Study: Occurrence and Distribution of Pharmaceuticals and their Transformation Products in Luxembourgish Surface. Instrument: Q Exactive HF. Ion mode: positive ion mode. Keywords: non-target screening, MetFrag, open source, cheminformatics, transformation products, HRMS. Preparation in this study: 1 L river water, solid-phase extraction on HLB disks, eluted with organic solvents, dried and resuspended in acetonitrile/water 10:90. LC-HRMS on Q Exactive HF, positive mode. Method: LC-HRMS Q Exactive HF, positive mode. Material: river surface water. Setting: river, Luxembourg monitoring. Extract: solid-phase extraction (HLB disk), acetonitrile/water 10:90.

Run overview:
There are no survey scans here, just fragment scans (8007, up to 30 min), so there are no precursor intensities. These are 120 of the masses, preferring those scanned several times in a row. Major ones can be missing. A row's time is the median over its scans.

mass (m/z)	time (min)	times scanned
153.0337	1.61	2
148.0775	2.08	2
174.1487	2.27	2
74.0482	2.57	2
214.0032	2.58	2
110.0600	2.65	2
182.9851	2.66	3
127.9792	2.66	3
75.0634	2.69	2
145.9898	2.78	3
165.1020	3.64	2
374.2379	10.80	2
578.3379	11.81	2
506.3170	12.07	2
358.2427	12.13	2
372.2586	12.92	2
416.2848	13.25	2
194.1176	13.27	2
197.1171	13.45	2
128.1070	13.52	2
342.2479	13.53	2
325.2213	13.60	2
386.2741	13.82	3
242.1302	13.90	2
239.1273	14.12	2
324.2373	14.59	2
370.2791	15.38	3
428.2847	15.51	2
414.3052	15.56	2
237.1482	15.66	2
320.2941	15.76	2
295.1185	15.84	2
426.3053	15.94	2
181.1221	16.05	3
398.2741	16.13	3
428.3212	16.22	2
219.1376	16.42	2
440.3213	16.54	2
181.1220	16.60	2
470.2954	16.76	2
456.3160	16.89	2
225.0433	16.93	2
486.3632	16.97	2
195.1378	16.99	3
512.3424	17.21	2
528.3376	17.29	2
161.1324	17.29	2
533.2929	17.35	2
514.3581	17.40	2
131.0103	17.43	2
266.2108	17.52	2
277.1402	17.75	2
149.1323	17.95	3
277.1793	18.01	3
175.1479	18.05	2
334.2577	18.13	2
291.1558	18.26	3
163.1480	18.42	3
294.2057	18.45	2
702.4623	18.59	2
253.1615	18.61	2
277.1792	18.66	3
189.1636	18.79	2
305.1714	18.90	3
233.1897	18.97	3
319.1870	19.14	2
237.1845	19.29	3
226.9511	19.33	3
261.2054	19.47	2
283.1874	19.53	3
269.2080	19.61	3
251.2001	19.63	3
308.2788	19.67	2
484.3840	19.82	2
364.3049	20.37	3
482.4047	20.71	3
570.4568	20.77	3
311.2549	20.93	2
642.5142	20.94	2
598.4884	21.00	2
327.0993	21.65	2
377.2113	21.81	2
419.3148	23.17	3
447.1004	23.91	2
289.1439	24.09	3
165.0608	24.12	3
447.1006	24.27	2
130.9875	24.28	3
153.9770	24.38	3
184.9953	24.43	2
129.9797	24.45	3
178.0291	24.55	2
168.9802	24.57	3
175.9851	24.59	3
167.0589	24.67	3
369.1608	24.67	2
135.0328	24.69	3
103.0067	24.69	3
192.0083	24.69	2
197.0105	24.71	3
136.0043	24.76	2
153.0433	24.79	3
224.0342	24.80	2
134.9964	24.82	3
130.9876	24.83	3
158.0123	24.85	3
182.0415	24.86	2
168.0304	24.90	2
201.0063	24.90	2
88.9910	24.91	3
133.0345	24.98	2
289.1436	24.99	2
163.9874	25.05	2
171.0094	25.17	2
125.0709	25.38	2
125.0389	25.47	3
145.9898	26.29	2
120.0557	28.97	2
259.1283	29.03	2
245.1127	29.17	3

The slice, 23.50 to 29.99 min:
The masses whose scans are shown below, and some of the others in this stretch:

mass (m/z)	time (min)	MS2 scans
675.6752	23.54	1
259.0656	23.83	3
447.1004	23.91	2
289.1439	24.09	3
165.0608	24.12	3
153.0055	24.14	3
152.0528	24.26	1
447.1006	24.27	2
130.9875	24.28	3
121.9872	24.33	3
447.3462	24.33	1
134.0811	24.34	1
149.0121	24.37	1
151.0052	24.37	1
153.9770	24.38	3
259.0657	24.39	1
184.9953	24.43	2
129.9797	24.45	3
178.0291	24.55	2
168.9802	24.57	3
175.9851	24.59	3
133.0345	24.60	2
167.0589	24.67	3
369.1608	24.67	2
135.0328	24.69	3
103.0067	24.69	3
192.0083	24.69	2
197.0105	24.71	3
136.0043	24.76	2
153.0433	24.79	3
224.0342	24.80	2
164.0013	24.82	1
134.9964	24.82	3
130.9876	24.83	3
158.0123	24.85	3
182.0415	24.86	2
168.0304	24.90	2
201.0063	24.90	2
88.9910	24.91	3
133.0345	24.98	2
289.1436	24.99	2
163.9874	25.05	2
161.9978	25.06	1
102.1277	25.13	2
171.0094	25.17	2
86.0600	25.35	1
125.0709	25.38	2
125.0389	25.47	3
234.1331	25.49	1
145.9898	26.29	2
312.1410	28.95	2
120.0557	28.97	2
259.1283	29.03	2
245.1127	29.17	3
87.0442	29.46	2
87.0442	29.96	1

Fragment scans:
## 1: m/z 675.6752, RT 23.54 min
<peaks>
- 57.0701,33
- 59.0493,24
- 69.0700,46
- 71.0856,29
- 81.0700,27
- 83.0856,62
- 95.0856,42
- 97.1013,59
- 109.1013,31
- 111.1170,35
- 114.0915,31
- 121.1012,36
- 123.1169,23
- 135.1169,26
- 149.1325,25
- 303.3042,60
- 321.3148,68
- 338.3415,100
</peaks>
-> Composition C44H87N2O2+; not identified further. Class: Fatty Acyls.
Peak formulas, by exact mass: m/z 57.0701 C4H9+ | m/z 59.0493 C3H7O+ | m/z 69.0700 C5H9+ | m/z 71.0856 C5H11+ | m/z 81.0700 C6H9+ | m/z 83.0856 C6H11+ | m/z 95.0856 C7H11+ | m/z 97.1013 C7H13+ | m/z 109.1013 C8H13+ | m/z 111.1170 C8H15+ | m/z 114.0915 C6H12NO+ | m/z 121.1012 C9H13+ | m/z 123.1169 C9H15+ | m/z 135.1169 C10H15+ | m/z 149.1325 C11H17+ | m/z 303.3042 C22H39+ | m/z 321.3148 C22H41O+ | m/z 338.3415 C22H44NO+

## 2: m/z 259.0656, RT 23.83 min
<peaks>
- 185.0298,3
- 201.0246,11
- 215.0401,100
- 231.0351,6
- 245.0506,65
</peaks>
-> Formula candidates: C8H19O5S2+ 0.09.

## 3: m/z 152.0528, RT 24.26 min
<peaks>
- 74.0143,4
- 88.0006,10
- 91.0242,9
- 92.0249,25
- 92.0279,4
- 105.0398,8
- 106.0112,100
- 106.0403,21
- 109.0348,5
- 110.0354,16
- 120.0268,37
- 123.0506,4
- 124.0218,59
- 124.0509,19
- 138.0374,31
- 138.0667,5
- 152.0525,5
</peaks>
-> Probably not a sample metabolite as such: magnesium adduct ion, MgC3H12O5+.

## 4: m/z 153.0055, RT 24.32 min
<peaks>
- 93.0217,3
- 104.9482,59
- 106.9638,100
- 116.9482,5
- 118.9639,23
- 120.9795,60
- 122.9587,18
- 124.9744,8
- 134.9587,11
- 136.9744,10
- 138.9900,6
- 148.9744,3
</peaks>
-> Likely inorganic or metal-containing ion.

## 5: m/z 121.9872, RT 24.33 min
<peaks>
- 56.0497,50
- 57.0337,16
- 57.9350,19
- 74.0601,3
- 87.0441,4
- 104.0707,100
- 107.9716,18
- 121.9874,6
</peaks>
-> Likely inorganic or metal-containing ion. A better scan would help confirm this.

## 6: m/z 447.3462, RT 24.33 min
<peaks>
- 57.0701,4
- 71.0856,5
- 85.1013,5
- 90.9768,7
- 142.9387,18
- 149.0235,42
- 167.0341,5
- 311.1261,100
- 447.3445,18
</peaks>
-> Composition C26H48NaO4+; not identified further. A better scan would help confirm this.

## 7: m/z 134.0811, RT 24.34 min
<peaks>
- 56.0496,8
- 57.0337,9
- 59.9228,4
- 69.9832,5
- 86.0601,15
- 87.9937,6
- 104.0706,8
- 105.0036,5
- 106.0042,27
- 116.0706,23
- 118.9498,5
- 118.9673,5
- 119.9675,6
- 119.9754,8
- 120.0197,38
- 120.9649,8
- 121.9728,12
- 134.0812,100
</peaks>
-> Losses from the precursor: H2O to 116.0706, CH2O to 104.0706. Small ions: 116.0706 C5H10NO2+, 104.0706 C4H10NO2+, 86.0601 C4H8NO+, 57.0337 C3H5O+, 56.0496 C3H6N+.

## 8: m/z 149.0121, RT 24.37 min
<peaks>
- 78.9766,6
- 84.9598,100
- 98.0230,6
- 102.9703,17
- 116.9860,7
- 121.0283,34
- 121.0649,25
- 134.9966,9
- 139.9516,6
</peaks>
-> Likely inorganic or metal-containing ion.

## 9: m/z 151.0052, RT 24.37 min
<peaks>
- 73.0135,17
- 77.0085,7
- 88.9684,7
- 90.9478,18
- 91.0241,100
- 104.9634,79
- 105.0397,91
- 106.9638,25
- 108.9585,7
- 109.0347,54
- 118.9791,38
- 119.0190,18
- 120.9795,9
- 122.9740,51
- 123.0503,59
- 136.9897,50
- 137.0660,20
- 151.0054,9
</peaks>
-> Probably not a sample metabolite as such: iron adduct ion, FeC3H11O3+. A better scan would help confirm this.

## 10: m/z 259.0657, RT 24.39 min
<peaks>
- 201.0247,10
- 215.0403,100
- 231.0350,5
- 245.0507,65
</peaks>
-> Formula candidates: C8H19O5S2+ 0.09.

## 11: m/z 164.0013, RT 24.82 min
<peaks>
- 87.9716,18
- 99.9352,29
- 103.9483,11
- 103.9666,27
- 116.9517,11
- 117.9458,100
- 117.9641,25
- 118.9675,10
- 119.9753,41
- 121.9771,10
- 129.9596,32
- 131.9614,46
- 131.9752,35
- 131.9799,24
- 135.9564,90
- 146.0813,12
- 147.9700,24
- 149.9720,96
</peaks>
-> Losses from the precursor: CH4O to 131.9752.

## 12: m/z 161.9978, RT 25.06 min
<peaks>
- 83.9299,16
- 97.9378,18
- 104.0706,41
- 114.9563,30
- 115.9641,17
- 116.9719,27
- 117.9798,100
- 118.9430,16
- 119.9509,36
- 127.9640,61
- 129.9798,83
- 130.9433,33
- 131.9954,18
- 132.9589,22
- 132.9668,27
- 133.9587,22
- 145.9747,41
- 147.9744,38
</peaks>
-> Losses from the precursor: C3H6 to 119.9509.

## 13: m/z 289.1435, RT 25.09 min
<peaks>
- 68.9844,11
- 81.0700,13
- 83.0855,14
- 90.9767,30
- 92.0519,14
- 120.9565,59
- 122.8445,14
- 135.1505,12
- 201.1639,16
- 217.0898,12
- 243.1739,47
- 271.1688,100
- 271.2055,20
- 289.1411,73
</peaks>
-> Small ions: 83.0855 C6H11+, 81.0700 C6H9+.

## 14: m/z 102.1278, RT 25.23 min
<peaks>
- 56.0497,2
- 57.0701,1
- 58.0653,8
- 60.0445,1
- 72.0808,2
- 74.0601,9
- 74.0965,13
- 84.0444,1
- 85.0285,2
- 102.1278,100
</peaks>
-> C6H16N+; most likely C6H15N as [M+H]+. No structure assigned. Class: Organonitrogen compounds.
Structure candidates for C6H15N [M+H]+, most likely first: 44% Triethylamine, CCN(CC)CC | 56% other
Peak formulas, by exact mass: m/z 57.0701 C4H9+ loss of C2H7N | m/z 58.0653 C3H8N+ loss of C3H8 | m/z 72.0808 C4H10N+ loss of C2H6 | m/z 74.0965 C4H12N+ loss of C2H4 | m/z 102.1278 C6H16N+ precursor

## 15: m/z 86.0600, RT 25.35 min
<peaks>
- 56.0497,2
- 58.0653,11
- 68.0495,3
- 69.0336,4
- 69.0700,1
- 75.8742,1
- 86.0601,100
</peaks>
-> Composition C4H8NO+; not identified further.
Peak formulas, by exact mass: m/z 56.0497 C3H6N+ loss of CH2O | m/z 58.0653 C3H8N+ loss of CO | m/z 68.0495 C4H6N+ loss of H2O | m/z 69.0336 C4H5O+ loss of NH3 | m/z 86.0601 C4H8NO+ precursor

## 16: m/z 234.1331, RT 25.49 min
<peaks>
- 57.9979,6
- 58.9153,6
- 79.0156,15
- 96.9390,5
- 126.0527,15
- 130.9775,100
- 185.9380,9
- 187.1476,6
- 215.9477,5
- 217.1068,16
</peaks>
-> Ion formula probably C10H20NO5+. Another ion of the same compound would help confirm this.

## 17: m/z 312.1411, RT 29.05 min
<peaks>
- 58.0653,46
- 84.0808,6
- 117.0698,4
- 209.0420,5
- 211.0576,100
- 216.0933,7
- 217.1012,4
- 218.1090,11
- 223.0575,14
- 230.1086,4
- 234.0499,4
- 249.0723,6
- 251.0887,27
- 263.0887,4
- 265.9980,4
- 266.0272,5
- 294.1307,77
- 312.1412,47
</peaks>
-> C19H22NOS+; most likely C19H21NOS as [M+H]+. No structure assigned.
Peak formulas, by exact mass: m/z 58.0653 C3H8N+ | m/z 84.0808 C5H10N+ | m/z 209.0420 C14H9S+ | m/z 211.0576 C14H11S+ | m/z 217.1012 C17H13+ | m/z 218.1090 C17H14+• | m/z 223.0575 C15H11S+ loss of C4H11NO | m/z 249.0723 C17H13S+ | m/z 251.0887 C17H15S+ loss of C2H7NO | m/z 294.1307 C19H20NS+ loss of H2O | m/z 312.1412 C19H22NOS+ precursor

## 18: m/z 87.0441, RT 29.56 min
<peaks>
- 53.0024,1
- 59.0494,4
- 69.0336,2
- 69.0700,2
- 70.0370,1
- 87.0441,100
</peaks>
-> C4H7O2+; most likely C4H6O2 as [M+H]+. No structure assigned.
Structure candidates for C4H6O2 [M+H]+, most likely first: 6% gamma-Butyrolactone, O=C1CCCO1 | 3% Cyclopropane carboxylic acid, O=C(O)C1CC1 | 3% CC(=O)C(C)=O | 88% other
Peak formulas, by exact mass: m/z 53.0024 C3HO+ | m/z 59.0494 C3H7O+ loss of CO | m/z 69.0336 C4H5O+ loss of H2O | m/z 87.0441 C4H7O2+ precursor

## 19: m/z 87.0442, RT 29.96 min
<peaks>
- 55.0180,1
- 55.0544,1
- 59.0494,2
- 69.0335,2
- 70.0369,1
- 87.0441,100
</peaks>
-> Composition C4H7O2+; not identified further.
Peak formulas, by exact mass: m/z 55.0180 C3H3O+ loss of CH4O | m/z 59.0494 C3H7O+ loss of CO | m/z 69.0335 C4H5O+ loss of H2O | m/z 87.0441 C4H7O2+ precursor

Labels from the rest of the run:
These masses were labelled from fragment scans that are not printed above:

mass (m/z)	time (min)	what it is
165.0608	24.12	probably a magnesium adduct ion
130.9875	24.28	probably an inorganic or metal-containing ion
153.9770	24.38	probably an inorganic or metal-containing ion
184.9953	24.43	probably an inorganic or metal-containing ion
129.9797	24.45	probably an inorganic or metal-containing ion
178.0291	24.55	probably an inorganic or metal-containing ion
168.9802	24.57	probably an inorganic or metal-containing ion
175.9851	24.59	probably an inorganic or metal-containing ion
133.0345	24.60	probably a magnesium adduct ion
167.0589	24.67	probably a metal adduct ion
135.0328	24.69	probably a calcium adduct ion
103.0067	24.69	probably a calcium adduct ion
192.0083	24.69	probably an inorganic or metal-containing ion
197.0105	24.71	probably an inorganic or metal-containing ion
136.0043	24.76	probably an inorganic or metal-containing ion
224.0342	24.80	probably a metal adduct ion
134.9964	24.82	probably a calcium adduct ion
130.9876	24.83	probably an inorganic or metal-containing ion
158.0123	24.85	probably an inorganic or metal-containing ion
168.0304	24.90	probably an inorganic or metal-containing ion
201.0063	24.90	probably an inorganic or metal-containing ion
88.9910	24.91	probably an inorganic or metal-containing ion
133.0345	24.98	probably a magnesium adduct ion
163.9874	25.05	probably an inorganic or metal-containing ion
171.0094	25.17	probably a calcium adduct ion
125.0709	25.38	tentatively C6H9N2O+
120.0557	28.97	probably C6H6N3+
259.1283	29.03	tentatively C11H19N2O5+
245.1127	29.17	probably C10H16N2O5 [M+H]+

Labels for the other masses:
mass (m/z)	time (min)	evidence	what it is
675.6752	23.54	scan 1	C44H87N2O2+
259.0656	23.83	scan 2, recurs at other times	unassigned (perhaps background, or a peak's tail)
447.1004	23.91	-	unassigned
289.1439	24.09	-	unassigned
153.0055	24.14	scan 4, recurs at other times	probably an inorganic or metal-containing ion (perhaps background, or a peak's tail)
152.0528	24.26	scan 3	probably a magnesium adduct ion
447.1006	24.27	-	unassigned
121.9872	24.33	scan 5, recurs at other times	probably an inorganic or metal-containing ion (perhaps background, or a peak's tail)
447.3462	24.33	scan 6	probably C26H48NaO4+
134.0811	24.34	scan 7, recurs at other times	unassigned (perhaps background, or a peak's tail)
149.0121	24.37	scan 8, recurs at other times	probably an inorganic or metal-containing ion (perhaps background, or a peak's tail)
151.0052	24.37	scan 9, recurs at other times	probably an iron adduct ion (perhaps background, or a peak's tail)
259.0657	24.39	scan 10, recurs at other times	unassigned (perhaps background, or a peak's tail)
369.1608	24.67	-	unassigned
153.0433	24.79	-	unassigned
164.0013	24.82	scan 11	unassigned
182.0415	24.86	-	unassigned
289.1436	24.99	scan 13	unassigned
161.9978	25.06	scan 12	unassigned
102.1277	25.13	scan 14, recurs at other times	probably C6H15N [M+H]+ (perhaps background, or a peak's tail)
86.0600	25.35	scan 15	C4H8NO+
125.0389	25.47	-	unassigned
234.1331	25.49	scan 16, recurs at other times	tentatively C10H20NO5+ (perhaps background, or a peak's tail)
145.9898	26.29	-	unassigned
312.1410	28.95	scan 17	probably C19H21NOS [M+H]+
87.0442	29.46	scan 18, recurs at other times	probably C4H6O2 [M+H]+ (perhaps background, or a peak's tail)
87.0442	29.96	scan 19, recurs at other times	C4H7O2+ (perhaps background, or a peak's tail)